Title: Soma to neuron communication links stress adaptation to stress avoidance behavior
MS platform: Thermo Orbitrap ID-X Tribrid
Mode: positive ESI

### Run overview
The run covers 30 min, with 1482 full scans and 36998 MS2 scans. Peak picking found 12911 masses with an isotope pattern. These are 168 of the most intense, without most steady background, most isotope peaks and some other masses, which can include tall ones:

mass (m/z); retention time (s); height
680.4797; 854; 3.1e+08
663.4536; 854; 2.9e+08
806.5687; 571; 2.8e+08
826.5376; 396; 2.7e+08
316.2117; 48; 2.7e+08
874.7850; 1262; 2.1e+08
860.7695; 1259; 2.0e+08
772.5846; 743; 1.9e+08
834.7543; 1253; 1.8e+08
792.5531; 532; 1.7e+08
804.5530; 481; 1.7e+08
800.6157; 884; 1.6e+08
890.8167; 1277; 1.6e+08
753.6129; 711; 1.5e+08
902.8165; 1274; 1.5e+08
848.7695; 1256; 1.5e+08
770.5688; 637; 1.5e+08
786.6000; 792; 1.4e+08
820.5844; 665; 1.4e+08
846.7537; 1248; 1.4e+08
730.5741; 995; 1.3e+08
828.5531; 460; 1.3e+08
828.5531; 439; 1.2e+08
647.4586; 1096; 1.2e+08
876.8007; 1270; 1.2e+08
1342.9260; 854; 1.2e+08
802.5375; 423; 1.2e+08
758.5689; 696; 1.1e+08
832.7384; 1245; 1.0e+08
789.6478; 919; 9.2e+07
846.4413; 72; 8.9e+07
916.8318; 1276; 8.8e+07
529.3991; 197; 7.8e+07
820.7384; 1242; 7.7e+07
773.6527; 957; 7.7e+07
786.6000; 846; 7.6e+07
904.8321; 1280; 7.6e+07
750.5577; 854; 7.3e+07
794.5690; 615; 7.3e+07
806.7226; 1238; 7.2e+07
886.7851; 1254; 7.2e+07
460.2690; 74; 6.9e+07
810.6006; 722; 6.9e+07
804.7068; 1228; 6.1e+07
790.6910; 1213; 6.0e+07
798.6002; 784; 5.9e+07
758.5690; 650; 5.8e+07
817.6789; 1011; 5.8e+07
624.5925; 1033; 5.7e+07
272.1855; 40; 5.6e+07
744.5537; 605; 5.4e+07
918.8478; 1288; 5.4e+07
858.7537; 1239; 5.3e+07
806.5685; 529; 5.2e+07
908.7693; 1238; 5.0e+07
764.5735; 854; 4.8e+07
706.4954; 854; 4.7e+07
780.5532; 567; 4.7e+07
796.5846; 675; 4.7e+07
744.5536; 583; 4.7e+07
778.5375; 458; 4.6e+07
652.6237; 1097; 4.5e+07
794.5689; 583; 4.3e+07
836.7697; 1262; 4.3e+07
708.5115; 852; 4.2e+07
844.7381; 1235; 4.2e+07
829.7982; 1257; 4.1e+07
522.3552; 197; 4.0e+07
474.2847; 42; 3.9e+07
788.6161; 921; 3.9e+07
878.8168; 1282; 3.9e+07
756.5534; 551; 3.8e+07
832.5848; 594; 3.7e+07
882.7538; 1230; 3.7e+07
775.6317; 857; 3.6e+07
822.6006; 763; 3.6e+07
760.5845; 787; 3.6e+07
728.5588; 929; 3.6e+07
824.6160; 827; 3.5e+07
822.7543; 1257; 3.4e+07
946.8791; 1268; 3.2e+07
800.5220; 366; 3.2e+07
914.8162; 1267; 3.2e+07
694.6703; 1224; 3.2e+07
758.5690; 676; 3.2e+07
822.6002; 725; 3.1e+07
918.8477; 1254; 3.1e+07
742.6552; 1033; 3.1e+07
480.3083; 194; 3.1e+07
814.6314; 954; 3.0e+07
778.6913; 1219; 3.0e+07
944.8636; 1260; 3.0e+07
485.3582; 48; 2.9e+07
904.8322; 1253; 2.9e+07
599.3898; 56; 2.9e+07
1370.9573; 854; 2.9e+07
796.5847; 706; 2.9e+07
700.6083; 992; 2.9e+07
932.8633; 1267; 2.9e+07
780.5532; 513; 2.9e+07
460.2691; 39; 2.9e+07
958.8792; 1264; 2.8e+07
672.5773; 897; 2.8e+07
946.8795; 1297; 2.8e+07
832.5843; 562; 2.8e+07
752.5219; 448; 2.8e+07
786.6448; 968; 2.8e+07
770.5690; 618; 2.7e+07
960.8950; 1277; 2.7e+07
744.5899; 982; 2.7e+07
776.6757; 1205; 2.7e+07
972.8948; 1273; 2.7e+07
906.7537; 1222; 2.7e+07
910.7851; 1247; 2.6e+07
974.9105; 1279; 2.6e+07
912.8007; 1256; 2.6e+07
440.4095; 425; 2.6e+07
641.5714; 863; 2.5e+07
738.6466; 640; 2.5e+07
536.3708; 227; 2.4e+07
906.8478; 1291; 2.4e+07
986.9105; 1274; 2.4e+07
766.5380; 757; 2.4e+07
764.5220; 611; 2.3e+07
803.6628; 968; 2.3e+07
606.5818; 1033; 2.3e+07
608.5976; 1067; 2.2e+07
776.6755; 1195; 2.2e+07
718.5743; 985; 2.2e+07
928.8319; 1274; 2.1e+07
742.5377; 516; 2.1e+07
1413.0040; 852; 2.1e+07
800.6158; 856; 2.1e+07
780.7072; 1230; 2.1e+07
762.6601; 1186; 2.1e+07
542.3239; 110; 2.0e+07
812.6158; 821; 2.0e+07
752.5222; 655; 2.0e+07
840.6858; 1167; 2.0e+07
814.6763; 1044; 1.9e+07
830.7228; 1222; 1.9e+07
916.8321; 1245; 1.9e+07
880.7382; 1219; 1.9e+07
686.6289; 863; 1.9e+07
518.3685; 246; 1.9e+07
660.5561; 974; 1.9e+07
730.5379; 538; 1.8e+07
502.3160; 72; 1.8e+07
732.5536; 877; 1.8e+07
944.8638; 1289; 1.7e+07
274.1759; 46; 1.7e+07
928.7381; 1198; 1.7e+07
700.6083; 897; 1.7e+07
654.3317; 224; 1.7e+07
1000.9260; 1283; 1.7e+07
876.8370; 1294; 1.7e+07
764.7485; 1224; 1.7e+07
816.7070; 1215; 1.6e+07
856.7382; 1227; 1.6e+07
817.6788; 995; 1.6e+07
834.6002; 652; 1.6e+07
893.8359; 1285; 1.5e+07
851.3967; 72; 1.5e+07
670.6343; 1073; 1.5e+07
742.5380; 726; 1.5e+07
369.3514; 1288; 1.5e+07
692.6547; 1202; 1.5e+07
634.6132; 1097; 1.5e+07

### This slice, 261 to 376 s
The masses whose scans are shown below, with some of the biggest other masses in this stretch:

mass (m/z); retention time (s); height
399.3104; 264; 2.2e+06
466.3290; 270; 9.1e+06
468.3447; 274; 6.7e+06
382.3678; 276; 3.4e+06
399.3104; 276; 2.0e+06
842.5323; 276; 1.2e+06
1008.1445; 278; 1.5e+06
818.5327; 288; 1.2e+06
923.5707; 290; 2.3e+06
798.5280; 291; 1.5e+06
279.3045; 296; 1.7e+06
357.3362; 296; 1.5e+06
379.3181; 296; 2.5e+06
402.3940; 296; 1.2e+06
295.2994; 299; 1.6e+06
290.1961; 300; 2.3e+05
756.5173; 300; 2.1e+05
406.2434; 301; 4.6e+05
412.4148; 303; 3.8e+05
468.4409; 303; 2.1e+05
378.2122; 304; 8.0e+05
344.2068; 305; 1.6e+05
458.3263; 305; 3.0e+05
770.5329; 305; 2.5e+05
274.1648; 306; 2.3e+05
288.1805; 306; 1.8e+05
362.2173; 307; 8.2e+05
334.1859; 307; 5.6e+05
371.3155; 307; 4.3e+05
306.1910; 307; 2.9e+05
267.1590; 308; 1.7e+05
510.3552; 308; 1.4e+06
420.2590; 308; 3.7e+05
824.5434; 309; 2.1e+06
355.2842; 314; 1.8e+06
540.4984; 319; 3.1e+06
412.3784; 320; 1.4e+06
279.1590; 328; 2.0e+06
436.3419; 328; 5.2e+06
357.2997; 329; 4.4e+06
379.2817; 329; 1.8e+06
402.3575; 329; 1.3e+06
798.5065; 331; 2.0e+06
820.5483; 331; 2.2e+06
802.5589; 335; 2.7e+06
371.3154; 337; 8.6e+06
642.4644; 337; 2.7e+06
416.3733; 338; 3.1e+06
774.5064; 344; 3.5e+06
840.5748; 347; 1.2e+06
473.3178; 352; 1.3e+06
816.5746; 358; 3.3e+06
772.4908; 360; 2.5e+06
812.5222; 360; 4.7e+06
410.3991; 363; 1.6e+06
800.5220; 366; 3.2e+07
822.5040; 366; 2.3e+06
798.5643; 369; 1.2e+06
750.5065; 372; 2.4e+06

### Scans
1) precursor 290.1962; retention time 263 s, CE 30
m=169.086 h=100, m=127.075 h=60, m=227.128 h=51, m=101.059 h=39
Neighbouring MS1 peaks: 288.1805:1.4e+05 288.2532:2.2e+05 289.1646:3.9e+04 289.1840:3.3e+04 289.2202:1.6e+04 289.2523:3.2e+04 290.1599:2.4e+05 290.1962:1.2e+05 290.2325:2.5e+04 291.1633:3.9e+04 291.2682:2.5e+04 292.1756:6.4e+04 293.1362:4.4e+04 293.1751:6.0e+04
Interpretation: C14H28NO5+; most likely C14H24O5 as [M+NH4]+. No structure assigned. (p = 0.77) The spectrum may be mixed.
Peaks: m/z 101.059 C5H9O2+ | m/z 127.075 C7H11O2+ | m/z 227.128 C12H19O4+

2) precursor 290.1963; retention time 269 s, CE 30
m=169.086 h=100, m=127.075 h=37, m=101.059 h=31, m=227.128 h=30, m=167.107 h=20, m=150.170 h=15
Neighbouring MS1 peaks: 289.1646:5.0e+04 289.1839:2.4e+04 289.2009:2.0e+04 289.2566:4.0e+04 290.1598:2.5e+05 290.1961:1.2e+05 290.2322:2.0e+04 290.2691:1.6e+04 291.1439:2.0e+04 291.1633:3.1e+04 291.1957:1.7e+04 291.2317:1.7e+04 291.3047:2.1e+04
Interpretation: Tentative composition C14H28NO5+. Some main peaks are unassigned, so the spectrum may be mixed. The spectrum may be mixed.

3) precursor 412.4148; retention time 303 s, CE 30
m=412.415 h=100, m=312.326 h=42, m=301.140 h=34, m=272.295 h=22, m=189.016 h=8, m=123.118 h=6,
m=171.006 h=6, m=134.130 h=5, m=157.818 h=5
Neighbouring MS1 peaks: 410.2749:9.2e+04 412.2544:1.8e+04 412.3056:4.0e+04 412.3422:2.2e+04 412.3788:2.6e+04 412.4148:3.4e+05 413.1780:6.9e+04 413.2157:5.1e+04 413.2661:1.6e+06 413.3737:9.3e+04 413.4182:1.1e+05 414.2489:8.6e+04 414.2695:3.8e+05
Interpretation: Tentative composition C26H54NO2+.

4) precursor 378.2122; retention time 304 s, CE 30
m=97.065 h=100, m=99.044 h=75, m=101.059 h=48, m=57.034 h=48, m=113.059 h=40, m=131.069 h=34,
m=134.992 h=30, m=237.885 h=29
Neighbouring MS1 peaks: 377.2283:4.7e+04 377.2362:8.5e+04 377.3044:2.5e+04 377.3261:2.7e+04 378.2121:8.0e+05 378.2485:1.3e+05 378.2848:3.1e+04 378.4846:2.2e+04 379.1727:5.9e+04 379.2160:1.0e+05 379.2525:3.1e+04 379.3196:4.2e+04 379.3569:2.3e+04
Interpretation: C17H32NO8+; most likely C17H28O8 as [M+NH4]+. No structure assigned. (p = 0.89).
Structure candidates for C17H28O8 [M+NH4]+, most likely first: C(OCC(COCC1CO1)(COCC1CO1)COCC1CO1)C1CO1: 29% | CCC(=O)OCC(COC(=O)CC)(COC(=O)CC)COC(=O)CC: 5% | none of these: 66%
Peaks: m/z 57.034 C3H5O+ | m/z 97.065 C6H9O+ | m/z 99.044 C5H7O2+ | m/z 101.059 C5H9O2+ | m/z 113.059 C6H9O2+ | m/z 131.069 C6H11O3+ | m/z 134.992 C3H3O6+

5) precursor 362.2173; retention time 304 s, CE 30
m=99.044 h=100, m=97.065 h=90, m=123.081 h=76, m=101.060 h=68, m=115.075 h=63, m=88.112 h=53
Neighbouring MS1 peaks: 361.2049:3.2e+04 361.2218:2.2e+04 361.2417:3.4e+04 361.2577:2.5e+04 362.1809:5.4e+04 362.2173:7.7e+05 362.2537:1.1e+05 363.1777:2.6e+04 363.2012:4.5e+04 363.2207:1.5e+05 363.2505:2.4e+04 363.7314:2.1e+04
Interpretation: Ion formula C17H32NO7+; adduct and structure open. (p = 0.97).
Peaks: m/z 97.065 C6H9O+ | m/z 99.044 C5H7O2+ | m/z 101.060 C5H9O2+ | m/z 115.075 C6H11O2+ | m/z 123.081 C8H11O+

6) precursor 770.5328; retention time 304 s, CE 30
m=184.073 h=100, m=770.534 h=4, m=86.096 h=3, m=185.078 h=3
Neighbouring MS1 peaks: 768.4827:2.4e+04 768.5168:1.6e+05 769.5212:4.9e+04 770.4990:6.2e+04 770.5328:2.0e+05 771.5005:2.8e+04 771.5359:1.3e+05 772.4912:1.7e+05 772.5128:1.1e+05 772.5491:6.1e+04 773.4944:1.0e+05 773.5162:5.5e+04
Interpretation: A weak lead: PC 34:4;O, C42H76NO9P, [M+H]+. (p = 0.67).
Peaks: m/z 184.073 C5H15NO4P+ | m/z 770.534 precursor

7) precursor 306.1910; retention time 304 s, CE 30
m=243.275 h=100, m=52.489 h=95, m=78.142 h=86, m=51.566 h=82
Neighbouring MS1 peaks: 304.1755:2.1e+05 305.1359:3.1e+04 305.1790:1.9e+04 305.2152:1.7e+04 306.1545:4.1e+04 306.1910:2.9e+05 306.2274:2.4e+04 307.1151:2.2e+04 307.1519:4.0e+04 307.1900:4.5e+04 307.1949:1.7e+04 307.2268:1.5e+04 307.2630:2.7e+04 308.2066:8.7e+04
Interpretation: Tentative composition C14H28NO6+. This scan alone may not settle the call. Some main peaks are unassigned, so the spectrum may be mixed.

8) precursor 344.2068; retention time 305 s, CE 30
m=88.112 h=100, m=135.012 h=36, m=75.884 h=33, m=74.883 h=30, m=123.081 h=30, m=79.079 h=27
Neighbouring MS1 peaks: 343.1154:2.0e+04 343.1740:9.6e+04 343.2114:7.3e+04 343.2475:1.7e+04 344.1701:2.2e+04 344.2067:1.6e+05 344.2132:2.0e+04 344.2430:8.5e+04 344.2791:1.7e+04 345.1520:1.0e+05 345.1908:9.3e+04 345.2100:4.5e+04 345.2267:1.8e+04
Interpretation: Tentative composition C17H30NO6+. Another ion of the same compound would help confirm this. (p = 0.85) The spectrum may be mixed.
Peaks: m/z 88.112 C5H14N+ | m/z 123.081 C8H11O+

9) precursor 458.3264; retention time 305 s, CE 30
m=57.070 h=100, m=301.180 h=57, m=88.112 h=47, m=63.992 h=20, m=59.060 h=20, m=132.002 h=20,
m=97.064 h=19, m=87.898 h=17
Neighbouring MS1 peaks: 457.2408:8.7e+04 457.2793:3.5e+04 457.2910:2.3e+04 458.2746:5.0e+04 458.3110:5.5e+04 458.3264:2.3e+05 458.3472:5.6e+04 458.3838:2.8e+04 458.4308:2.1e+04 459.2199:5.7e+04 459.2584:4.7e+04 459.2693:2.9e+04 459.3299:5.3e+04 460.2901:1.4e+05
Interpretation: Small ions: 97.064 C6H9O+, 88.112 C5H14N+, 59.060 C2H7N2+, 57.070 C4H9+. No formula scored well. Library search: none.

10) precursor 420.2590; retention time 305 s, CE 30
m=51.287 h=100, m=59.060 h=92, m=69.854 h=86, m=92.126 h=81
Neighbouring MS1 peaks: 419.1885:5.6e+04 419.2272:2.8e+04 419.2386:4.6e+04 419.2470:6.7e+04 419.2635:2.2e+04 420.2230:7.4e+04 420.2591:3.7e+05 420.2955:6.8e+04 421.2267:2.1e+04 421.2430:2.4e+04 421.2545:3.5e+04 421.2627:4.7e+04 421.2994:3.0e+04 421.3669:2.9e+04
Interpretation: Tentative composition C20H38NO8+. This scan alone may not settle the call. Some main peaks are unassigned, so the spectrum may be mixed.

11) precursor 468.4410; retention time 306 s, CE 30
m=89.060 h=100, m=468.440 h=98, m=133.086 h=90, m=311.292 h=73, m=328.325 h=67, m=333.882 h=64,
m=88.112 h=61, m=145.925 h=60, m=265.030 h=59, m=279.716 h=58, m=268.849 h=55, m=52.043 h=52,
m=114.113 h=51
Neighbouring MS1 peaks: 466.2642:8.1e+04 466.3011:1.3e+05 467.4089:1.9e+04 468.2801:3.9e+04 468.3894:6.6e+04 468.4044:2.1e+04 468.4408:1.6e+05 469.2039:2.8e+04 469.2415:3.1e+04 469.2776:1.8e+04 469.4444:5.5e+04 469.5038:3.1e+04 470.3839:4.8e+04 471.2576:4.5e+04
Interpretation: Tentative composition C29H58NO3+.

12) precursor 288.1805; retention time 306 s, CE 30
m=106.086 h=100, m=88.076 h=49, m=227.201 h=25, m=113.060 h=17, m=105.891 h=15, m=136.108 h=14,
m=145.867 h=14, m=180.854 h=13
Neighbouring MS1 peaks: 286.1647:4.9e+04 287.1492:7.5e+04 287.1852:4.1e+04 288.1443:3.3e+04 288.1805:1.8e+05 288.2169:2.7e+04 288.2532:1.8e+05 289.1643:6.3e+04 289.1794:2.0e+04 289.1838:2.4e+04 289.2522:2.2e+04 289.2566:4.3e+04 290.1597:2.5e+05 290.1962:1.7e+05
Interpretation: Ion formula C14H26NO5+; adduct and structure open. This scan alone may not settle the call. (p = 0.96) The spectrum may be mixed.
Peaks: m/z 88.076 C4H10NO+ | m/z 106.086 C4H12NO2+ | m/z 113.060 C6H9O2+

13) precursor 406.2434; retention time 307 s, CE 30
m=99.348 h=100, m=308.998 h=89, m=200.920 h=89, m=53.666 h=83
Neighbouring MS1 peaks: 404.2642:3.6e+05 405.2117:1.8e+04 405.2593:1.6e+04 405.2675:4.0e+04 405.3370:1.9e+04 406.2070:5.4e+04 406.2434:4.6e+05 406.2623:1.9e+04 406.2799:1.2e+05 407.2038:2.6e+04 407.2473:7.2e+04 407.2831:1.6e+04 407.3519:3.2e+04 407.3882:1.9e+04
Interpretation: Tentative composition C19H36NO8+. This scan alone may not settle the call. Some main peaks are unassigned, so the spectrum may be mixed.

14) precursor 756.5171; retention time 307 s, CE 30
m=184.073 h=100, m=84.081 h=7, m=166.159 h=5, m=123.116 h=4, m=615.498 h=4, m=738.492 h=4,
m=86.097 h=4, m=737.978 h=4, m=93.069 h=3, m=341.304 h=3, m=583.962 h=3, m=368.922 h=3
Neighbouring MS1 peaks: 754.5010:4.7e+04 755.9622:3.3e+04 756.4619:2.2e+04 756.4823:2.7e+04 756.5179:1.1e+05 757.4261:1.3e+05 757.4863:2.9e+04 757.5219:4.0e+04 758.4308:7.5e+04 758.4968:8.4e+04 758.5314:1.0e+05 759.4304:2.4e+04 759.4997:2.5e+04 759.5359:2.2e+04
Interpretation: Ion formula C41H75NO9P+; adduct and structure open. (p = 0.95). Class: Glycerophospholipids.
Peaks: m/z 84.081 C5H10N+ | m/z 123.116 C9H15+ | m/z 166.159 C11H20N+ | m/z 184.073 C5H15NO4P+ | m/z 615.498 C39H67O5+

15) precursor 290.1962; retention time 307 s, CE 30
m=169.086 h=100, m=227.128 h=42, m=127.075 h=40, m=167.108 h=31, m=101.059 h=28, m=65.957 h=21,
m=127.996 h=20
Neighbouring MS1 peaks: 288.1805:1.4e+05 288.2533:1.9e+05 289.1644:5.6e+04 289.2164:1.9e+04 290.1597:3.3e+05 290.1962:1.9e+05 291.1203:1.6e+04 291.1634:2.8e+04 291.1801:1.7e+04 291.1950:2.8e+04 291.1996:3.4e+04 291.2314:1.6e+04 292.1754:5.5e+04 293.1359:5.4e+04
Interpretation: C14H28NO5+; most likely C14H24O5 as [M+NH4]+. No structure assigned. Some main peaks are unassigned, so the spectrum may be mixed. The spectrum may be mixed.

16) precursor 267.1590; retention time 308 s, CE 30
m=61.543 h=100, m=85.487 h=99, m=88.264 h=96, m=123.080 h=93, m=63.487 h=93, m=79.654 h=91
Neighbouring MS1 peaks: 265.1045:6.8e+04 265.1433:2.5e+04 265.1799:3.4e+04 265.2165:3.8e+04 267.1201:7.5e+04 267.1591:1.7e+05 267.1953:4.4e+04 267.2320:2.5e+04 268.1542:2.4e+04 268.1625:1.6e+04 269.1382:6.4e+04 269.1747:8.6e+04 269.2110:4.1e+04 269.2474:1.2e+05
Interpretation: Ion formula C15H23O4+; adduct and structure open. This scan alone may not settle the call. Some main peaks are unassigned, so the spectrum may be mixed.

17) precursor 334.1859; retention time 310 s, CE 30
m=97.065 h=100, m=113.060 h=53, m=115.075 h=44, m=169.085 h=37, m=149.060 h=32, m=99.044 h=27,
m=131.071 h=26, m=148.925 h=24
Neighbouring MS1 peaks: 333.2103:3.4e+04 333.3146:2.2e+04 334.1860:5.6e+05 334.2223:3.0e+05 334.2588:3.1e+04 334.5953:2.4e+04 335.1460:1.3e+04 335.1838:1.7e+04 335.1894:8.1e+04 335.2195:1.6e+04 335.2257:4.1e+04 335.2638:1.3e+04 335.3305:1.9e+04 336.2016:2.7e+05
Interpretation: Ion formula C15H28NO7+; adduct and structure open. (p = 0.97).
Peaks: m/z 97.065 C6H9O+ | m/z 99.044 C5H7O2+ | m/z 113.060 C6H9O2+ | m/z 115.075 C6H11O2+ | m/z 131.071 C6H11O3+ | m/z 149.060 C9H9O2+ | m/z 169.085 C9H13O3+

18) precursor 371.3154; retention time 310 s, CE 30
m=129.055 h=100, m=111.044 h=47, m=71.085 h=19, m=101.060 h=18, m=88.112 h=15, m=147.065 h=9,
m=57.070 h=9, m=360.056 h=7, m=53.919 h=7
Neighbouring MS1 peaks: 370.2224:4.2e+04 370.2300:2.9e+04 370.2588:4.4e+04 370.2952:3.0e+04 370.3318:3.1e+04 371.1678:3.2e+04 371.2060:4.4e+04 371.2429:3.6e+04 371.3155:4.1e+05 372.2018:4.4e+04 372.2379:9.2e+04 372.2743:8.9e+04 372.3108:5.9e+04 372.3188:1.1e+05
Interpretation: Di(2-ethylhexyl) adipate, C22H42O4, [M+H]+, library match (level 2). SMILES CCCCC(CC)COC(=O)CCCCC(=O)OCC(CC)CCCC A positional isomer or stereoisomer could give the same spectrum.
Peaks: m/z 57.070 C4H9+ from *CCCC | m/z 71.085 C5H11+ | m/z 101.060 C5H9O2+ | m/z 111.044 C6H7O2+ | m/z 129.055 C6H9O3+ | m/z 147.065 C6H11O4+

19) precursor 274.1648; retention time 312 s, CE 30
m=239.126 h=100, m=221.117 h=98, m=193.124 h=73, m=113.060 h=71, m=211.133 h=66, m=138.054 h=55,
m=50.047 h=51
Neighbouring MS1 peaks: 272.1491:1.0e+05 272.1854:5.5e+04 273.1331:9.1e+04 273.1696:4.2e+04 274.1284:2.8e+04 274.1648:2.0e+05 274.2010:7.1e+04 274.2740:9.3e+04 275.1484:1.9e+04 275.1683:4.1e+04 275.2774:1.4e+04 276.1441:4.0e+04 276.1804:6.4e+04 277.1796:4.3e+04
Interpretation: C13H24NO5+; most likely C13H20O5 as [M+NH4]+. No structure assigned. (p = 0.96).
Peaks: m/z 113.060 C6H9O2+ | m/z 211.133 C12H19O3+ loss of CH5NO2 | m/z 221.117 C13H17O3+ loss of 2 H2O + NH3 | m/z 239.126 C13H19O4+ loss of H2O + NH3

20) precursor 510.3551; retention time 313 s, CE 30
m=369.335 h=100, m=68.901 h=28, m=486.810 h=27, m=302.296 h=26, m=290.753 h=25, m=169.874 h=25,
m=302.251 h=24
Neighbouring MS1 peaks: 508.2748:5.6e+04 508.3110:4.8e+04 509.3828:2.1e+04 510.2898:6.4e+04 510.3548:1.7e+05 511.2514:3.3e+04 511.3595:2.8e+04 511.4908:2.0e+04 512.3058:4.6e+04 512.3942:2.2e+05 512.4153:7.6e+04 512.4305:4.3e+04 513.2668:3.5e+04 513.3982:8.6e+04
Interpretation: lysophosphatidylethanolamine; LPE 20:0; C25H52NO7P; [M+H]+. The spectrum gives chain length, not branching or attachment site.
Peaks: m/z 369.335 C23H45O3+

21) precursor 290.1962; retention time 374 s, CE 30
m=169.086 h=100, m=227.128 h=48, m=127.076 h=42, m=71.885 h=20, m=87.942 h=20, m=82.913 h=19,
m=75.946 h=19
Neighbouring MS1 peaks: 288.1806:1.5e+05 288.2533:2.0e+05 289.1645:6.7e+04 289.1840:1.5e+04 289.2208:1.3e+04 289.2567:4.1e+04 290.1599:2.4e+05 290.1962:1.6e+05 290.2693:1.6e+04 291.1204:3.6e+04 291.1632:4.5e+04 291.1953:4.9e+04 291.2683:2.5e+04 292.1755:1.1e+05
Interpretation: Tentative composition C14H28NO5+. This scan alone may not settle the call. Some main peaks are unassigned, so the spectrum may be mixed. The spectrum may be mixed.

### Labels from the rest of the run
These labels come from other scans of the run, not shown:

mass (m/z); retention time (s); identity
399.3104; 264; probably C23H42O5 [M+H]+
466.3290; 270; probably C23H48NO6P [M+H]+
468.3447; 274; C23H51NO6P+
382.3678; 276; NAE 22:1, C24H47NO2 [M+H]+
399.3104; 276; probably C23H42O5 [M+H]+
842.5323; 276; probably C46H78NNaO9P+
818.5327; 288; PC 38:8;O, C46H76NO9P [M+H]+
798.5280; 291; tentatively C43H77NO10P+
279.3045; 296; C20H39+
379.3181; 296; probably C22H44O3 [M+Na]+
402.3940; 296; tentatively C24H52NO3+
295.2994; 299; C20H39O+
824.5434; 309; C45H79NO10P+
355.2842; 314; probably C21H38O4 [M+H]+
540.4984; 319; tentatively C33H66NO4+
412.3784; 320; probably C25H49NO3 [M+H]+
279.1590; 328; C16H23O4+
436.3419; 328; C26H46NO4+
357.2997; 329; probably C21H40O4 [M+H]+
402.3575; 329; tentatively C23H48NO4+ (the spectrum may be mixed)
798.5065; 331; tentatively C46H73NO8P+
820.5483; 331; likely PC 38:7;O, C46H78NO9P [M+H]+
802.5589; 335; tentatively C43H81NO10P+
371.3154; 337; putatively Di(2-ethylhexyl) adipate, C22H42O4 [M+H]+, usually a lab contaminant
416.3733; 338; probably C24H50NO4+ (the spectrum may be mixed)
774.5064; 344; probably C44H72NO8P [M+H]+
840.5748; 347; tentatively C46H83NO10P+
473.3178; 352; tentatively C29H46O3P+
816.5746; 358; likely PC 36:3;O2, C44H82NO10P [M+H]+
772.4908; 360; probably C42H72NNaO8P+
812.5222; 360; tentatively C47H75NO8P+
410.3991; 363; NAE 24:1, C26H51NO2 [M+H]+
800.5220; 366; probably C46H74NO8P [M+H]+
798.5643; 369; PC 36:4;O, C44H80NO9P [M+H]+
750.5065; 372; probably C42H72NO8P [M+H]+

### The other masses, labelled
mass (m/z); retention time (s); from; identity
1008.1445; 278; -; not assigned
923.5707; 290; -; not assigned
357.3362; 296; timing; probably [M+H]+ of the molecule that gives 379.3181 (C22H44O3)
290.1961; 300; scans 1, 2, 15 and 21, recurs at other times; probably C14H24O5 [M+NH4]+ (the spectrum may be mixed) (perhaps background, or a peak's tail)
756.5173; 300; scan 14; C41H75NO9P+
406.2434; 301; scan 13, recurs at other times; tentatively C19H36NO8+ (the spectrum may be mixed) (perhaps background, or a peak's tail)
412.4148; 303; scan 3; tentatively C26H54NO2+
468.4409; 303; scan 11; tentatively C29H58NO3+
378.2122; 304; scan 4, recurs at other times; probably C17H28O8 [M+NH4]+ (perhaps background, or a peak's tail)
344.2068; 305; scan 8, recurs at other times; tentatively C17H30NO6+ (the spectrum may be mixed) (perhaps background, or a peak's tail)
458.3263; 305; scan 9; not assigned
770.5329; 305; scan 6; tentatively PC 34:4;O, C42H76NO9P [M+H]+
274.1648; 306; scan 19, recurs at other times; probably C13H20O5 [M+NH4]+ (perhaps background, or a peak's tail)
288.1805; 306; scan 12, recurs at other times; probably C14H26NO5+ (the spectrum may be mixed) (perhaps background, or a peak's tail)
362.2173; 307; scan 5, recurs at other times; C17H32NO7+ (perhaps background, or a peak's tail)
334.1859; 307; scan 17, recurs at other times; C15H28NO7+ (perhaps background, or a peak's tail)
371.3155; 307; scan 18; putatively Di(2-ethylhexyl) adipate, C22H42O4 [M+H]+, usually a lab contaminant
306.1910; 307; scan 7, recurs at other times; tentatively C14H28NO6+ (the spectrum may be mixed) (perhaps background, or a peak's tail)
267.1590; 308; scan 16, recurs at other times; probably C15H23O4+ (the spectrum may be mixed) (perhaps background, or a peak's tail)
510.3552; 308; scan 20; LPE 20:0, C25H52NO7P [M+H]+
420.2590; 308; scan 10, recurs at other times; tentatively C20H38NO8+ (the spectrum may be mixed) (perhaps background, or a peak's tail)
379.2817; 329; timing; probably [M+Na]+ of the molecule that gives 357.2997 (C21H40O4)
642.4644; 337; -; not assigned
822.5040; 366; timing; probably [M+Na]+ of the molecule that gives 800.5220 (C46H74NO8P)

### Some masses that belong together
- At 296 s, 2 masses probably come from one molecule, C22H44O3: 379.3181 [M+Na]+ and 357.3362 [M+H]+.
- At 329 s, 2 masses probably come from one molecule, C21H40O4: 357.2997 [M+H]+ and 379.2817 [M+Na]+.
- At 366 s, 2 masses probably come from one molecule, C46H74NO8P: 800.5220 [M+H]+ and 822.5040 [M+Na]+.